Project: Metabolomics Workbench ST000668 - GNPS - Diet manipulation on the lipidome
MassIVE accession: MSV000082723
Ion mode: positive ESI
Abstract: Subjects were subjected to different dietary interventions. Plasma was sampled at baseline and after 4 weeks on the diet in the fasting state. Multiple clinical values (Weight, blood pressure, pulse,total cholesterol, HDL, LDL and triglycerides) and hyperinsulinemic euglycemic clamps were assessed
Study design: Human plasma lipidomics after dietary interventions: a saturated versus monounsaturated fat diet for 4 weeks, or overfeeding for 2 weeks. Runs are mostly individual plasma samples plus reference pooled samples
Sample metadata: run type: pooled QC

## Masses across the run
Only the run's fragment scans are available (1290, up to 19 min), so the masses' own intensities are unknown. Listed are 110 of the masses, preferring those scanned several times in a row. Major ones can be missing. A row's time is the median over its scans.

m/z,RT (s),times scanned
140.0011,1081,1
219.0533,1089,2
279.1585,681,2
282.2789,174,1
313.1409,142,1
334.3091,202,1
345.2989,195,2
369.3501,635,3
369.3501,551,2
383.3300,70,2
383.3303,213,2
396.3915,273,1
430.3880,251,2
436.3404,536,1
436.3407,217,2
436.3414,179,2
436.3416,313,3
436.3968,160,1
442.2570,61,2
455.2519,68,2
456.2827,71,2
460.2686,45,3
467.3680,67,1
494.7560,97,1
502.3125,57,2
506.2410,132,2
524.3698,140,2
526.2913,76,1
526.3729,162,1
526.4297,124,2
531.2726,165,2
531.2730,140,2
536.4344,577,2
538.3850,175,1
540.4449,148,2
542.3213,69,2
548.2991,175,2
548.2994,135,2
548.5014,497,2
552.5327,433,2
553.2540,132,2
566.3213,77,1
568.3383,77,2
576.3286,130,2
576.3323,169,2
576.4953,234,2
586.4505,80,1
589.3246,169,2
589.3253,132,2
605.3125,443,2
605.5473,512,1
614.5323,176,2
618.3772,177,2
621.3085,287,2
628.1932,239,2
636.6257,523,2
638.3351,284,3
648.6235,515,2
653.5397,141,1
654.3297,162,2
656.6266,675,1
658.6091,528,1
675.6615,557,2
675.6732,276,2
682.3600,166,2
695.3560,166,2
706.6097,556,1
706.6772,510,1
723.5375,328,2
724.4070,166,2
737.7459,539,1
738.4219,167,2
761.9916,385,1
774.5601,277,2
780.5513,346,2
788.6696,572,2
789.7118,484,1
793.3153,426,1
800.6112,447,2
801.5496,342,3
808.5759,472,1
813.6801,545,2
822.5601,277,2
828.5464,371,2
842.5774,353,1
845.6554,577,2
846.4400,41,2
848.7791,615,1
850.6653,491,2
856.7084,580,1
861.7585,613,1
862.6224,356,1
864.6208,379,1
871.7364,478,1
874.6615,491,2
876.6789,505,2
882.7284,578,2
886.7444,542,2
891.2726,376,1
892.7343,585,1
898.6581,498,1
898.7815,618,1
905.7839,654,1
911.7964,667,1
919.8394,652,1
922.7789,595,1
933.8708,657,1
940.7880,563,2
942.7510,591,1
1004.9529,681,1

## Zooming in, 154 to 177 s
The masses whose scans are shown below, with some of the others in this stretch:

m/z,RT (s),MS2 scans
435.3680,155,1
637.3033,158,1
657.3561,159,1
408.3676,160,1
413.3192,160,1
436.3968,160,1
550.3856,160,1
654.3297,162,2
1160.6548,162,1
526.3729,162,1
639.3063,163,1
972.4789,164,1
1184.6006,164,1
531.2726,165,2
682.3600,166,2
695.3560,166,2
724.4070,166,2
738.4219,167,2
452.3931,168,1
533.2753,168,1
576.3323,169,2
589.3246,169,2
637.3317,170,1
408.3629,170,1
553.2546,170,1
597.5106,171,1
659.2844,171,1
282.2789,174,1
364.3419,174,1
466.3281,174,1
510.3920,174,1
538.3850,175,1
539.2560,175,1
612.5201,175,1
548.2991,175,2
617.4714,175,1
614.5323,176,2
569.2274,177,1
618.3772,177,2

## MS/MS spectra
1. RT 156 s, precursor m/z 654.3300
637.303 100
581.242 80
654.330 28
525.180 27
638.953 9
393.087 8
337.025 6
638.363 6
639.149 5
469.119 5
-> [M+NH4]+ of C33H50O8P2; best candidate, uncertain: CC(C)(C)c1ccc(OP2(=O)OCC3(CO2)COP(=O)(Oc2ccc(C(C)(C)C)cc2C(C)(C)C)OC3)c(C(C)(C)C)c1.
Peak assignments:
393.087 = C15H23O8P2+
469.119 = C21H27O8P2+
525.180 = C25H35O8P2+
581.242 = C29H43O8P2+ (loss of C4H11N)
637.303 = C33H51O8P2+ (loss of NH3)
654.330 = C33H54NO8P2+ (precursor)
Chance of each structure for C33H50O8P2 [M+NH4]+:
CC(C)(C)c1ccc(OP2(=O)OCC3(CO2)COP(=O)(Oc2ccc(C(C)(C)C)cc2C(C)(C)C)OC3)c(C(C)(C)C)c1 0.63
something else 0.37

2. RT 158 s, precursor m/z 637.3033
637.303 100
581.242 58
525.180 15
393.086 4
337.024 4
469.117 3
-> Comes out with scan 1, and together they fit one molecule, C33H50O8P2, as [M+NH4]+ there and [M+H]+ here. That would make the ion C33H51O8P2+.
Peak assignments:
393.086 = C15H23O8P2+
469.117 = C21H27O8P2+
525.180 = C25H35O8P2+
581.242 = C29H43O8P2+ (loss of C4H8)
637.303 = C33H51O8P2+ (precursor)

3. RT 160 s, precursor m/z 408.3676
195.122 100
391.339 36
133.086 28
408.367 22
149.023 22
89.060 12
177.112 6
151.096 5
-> Tentatively 2-[2-[2-(2-tetradecoxyethoxy)ethoxy]ethoxy]ethanol, CCCCCCCCCCCCCCOCCOCCOCCOCCO or a related isomer (C22H46O5, [M+NH4]+). Likely class: Organooxygen compounds.
Peak assignments:
151.096 = C6H15O4+
195.122 = C8H19O5+
391.339 = C22H47O5+ (loss of NH3)
408.367 = C22H50NO5+ (precursor)

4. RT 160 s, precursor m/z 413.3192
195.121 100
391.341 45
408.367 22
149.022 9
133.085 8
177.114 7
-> C22H46NaO5+; most likely C22H46O5 as [M+Na]+. No structure assigned. Likely class: Organooxygen compounds. This ion alone may not settle the call.
Peak assignments:
195.121 = C8H19O5+

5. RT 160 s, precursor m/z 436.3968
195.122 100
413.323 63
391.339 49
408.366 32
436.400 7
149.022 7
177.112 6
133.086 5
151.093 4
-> Neutral losses: C2H4 to 408.366, C2H7N to 391.339.

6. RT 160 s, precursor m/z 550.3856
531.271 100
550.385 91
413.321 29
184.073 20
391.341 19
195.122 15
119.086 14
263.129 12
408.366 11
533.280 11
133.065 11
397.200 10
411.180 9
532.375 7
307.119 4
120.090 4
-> Tentative composition C28H57NO7P+.

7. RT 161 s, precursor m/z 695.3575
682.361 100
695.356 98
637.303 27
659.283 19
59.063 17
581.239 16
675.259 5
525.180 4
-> Tentative composition C35H57N2O8P2+. This ion alone may not settle the call.

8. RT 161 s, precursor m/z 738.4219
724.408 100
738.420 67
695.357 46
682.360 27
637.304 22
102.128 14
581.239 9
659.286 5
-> Neutral losses: C4H8 to 682.360. Low-mass fragments fit 102.128 C6H16N+.

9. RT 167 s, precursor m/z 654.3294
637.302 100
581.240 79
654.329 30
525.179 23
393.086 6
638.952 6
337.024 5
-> [M+NH4]+ of C33H50O8P2; best candidate, uncertain: CC(C)(C)c1ccc(OP2(=O)OCC3(CO2)COP(=O)(Oc2ccc(C(C)(C)C)cc2C(C)(C)C)OC3)c(C(C)(C)C)c1.
Peak assignments:
393.086 = C15H23O8P2+
525.179 = C25H35O8P2+
581.240 = C29H43O8P2+ (loss of C4H11N)
637.302 = C33H51O8P2+ (loss of NH3)
654.329 = C33H54NO8P2+ (precursor)
Chance of each structure for C33H50O8P2 [M+NH4]+:
CC(C)(C)c1ccc(OP2(=O)OCC3(CO2)COP(=O)(Oc2ccc(C(C)(C)C)cc2C(C)(C)C)OC3)c(C(C)(C)C)c1 0.63
something else 0.37

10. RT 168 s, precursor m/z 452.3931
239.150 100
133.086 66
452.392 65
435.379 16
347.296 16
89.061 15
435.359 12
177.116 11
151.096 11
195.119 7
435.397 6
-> C24H54NO6+; most likely C24H50O6 as [M+NH4]+. No structure assigned. Likely class: Organooxygen compounds.
Peak assignments:
151.096 = C6H15O4+
239.150 = C10H23O6+
452.392 = C24H54NO6+ (precursor)

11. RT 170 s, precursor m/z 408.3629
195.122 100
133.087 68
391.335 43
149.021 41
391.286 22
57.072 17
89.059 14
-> Tentatively 2-[2-[2-(2-tetradecoxyethoxy)ethoxy]ethoxy]ethanol, CCCCCCCCCCCCCCOCCOCCOCCOCCO or a related isomer (C22H46O5, [M+NH4]+). Likely class: Organooxygen compounds.
Peak assignments:
195.122 = C8H19O5+

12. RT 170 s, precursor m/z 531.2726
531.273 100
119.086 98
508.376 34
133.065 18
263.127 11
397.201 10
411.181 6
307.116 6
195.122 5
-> Tentative composition C33H39O6+. This ion alone may not settle the call.
Peak assignments:
119.086 = C9H11+
133.065 = C9H9O+
195.122 = C8H19O5+
263.127 = C15H19O4+
307.116 = C16H19O6+
397.201 = C24H29O5+
411.181 = C24H27O6+
531.273 = C33H39O6+ (precursor)

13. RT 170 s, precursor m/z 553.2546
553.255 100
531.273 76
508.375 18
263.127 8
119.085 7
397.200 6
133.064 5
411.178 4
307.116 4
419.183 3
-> Tentative composition C33H38NaO6+. This ion alone may not settle the call.

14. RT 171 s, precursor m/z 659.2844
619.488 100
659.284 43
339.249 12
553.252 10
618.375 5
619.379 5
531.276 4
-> Tentative composition C33H50NaO8P2+. This ion alone may not settle the call. Much of the strong signal is not assigned to this ion.

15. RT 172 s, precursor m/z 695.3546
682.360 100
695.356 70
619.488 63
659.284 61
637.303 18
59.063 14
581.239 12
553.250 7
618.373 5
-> Tentative composition C35H57N2O8P2+. This ion alone may not settle the call. Much of the strong signal is not assigned to this ion.

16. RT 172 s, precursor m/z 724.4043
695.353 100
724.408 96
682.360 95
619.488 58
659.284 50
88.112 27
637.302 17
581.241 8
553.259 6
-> Neutral losses: C3H6 to 682.360. Low-mass fragments fit 88.112 C5H14N+.

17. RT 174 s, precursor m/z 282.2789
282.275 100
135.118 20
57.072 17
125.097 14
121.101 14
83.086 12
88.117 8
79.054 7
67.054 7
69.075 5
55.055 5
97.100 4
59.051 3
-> Low-mass fragments fit 125.097 C8H13O+, 97.100 C7H13+, 83.086 C6H11+, 67.054 C5H7+, 55.055 C4H7+.

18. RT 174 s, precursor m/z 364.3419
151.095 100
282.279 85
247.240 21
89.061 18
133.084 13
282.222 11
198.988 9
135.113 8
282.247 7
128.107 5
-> Tentative composition C20H46NO4+. Likely class: Organooxygen compounds.
Peak assignments:
151.095 = C6H15O4+
247.240 = C18H31+
282.279 = C18H36NO+

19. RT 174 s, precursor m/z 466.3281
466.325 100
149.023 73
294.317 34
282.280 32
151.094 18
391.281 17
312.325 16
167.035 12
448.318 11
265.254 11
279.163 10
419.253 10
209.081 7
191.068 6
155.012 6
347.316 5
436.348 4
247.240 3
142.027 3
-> C23H49NO6P+; most likely C23H48NO6P as [M+H]+. No structure assigned.
Peak assignments:
142.027 = C2H9NO4P+
149.023 = C8H5O3+
247.240 = C18H31+
265.254 = C18H33O+
282.280 = C18H36NO+
294.317 = C20H40N+
312.325 = C20H42NO+
448.318 = C23H47NO5P+ (loss of H2O)
466.325 = C23H49NO6P+ (precursor)

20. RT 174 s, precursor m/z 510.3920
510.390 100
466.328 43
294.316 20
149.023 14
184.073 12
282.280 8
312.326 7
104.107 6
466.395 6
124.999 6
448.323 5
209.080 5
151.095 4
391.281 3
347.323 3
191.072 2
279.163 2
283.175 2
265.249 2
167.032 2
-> C26H57NO6P+; most likely C26H56NO6P as [M+H]+. No structure assigned. Likely class: Glycerophospholipids.
Peak assignments:
104.107 = C5H14NO+
124.999 = C2H6O4P+
184.073 = C5H15NO4P+
282.280 = C18H36NO+
294.316 = C20H40N+
312.326 = C20H42NO+
466.328 = C23H49NO6P+ (loss of C3H8)
510.390 = C26H57NO6P+ (precursor)

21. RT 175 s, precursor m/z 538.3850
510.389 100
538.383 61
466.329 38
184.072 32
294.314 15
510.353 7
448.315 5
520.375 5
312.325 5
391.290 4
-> lysophosphatidylcholine; LPC 19:0; C27H56NO7P; [M+H]+. Branching and the place of the chain on the backbone are not determined.
Peak assignments:
184.072 = C5H15NO4P+
294.314 = C20H40N+
312.325 = C20H42NO+
448.315 = C23H47NO5P+ (loss of C4H10O2)
466.329 = C23H49NO6P+ (loss of C4H8O)
510.353 = C25H53NO7P+ (loss of C2H4)
510.389 = C26H57NO6P+ (loss of CO)
520.375 = C27H55NO6P+ (loss of H2O)
538.383 = C27H57NO7P+ (precursor)

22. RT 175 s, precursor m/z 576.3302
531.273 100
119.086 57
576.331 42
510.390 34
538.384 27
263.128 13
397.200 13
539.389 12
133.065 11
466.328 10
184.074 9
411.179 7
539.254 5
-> Neutral losses: C2H7N to 531.273. Low-mass fragments fit 119.086 C9H11+.

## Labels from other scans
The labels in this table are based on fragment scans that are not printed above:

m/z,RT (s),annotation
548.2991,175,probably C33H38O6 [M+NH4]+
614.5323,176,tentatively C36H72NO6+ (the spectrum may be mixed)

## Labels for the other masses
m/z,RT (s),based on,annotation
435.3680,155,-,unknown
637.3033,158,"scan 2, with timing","probably [M+H]+ of the molecule that gives 654.3297 (C33H50O8P2), usually a lab contaminant"
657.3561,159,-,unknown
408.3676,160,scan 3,"tentatively 2-[2-[2-(2-tetradecoxyethoxy)ethoxy]ethoxy]ethanol or an isomer, C22H46O5 [M+NH4]+, usually a lab contaminant"
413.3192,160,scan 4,probably C22H46O5 [M+Na]+
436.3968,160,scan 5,unknown
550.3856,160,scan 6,tentatively C28H57NO7P+
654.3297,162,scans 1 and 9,"tentatively CC(C)(C)c1ccc(OP2(=O)OCC3(CO2)COP(=O)(Oc2ccc(C(C)(C)C)cc2C(C)(C)C)OC3)c(C(C)(C)C)c1, C33H50O8P2 [M+NH4]+, usually a lab contaminant"
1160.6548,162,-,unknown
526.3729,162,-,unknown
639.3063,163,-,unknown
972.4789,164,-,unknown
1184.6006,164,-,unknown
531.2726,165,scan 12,tentatively C33H39O6+
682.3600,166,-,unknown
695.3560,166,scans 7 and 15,tentatively C35H57N2O8P2+
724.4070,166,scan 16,unknown
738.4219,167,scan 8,unknown
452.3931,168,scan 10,"probably C24H50O6 [M+NH4]+, in a PEG-type series, so probably a contaminant"
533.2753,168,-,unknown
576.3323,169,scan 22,unknown
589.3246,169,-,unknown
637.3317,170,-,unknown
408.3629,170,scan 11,"tentatively 2-[2-[2-(2-tetradecoxyethoxy)ethoxy]ethoxy]ethanol or an isomer, C22H46O5 [M+NH4]+, usually a lab contaminant"
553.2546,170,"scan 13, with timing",probably [M+Na]+ of the molecule that gives 548.2991 (C33H38O6)
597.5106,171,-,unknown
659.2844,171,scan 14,tentatively C33H50NaO8P2+ (the spectrum may be mixed)
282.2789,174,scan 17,unknown
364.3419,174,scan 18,"tentatively C20H46NO4+, in a PEG-type series, so probably a contaminant"
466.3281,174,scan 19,probably C23H48NO6P [M+H]+
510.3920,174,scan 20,probably C26H56NO6P [M+H]+
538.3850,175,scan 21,"LPC 19:0, C27H56NO7P [M+H]+"
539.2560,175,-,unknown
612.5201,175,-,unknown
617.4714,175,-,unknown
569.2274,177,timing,probably [M+K]+ of the molecule that gives 548.2991 (C33H38O6)
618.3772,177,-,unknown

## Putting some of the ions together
- At 162 s, 2 masses probably come from one molecule, tentatively CC(C)(C)c1ccc(OP2(=O)OCC3(CO2)COP(=O)(Oc2ccc(C(C)(C)C)cc2C(C)(C)C)OC3)c(C(C)(C)C)c1 (C33H50O8P2), usually a lab contaminant: 654.3297 [M+NH4]+ and 637.3033 [M+H]+.
- At 175 s, 3 masses probably come from one molecule, C33H38O6: 548.2991 [M+NH4]+, 553.2546 [M+Na]+ and 569.2274 [M+K]+.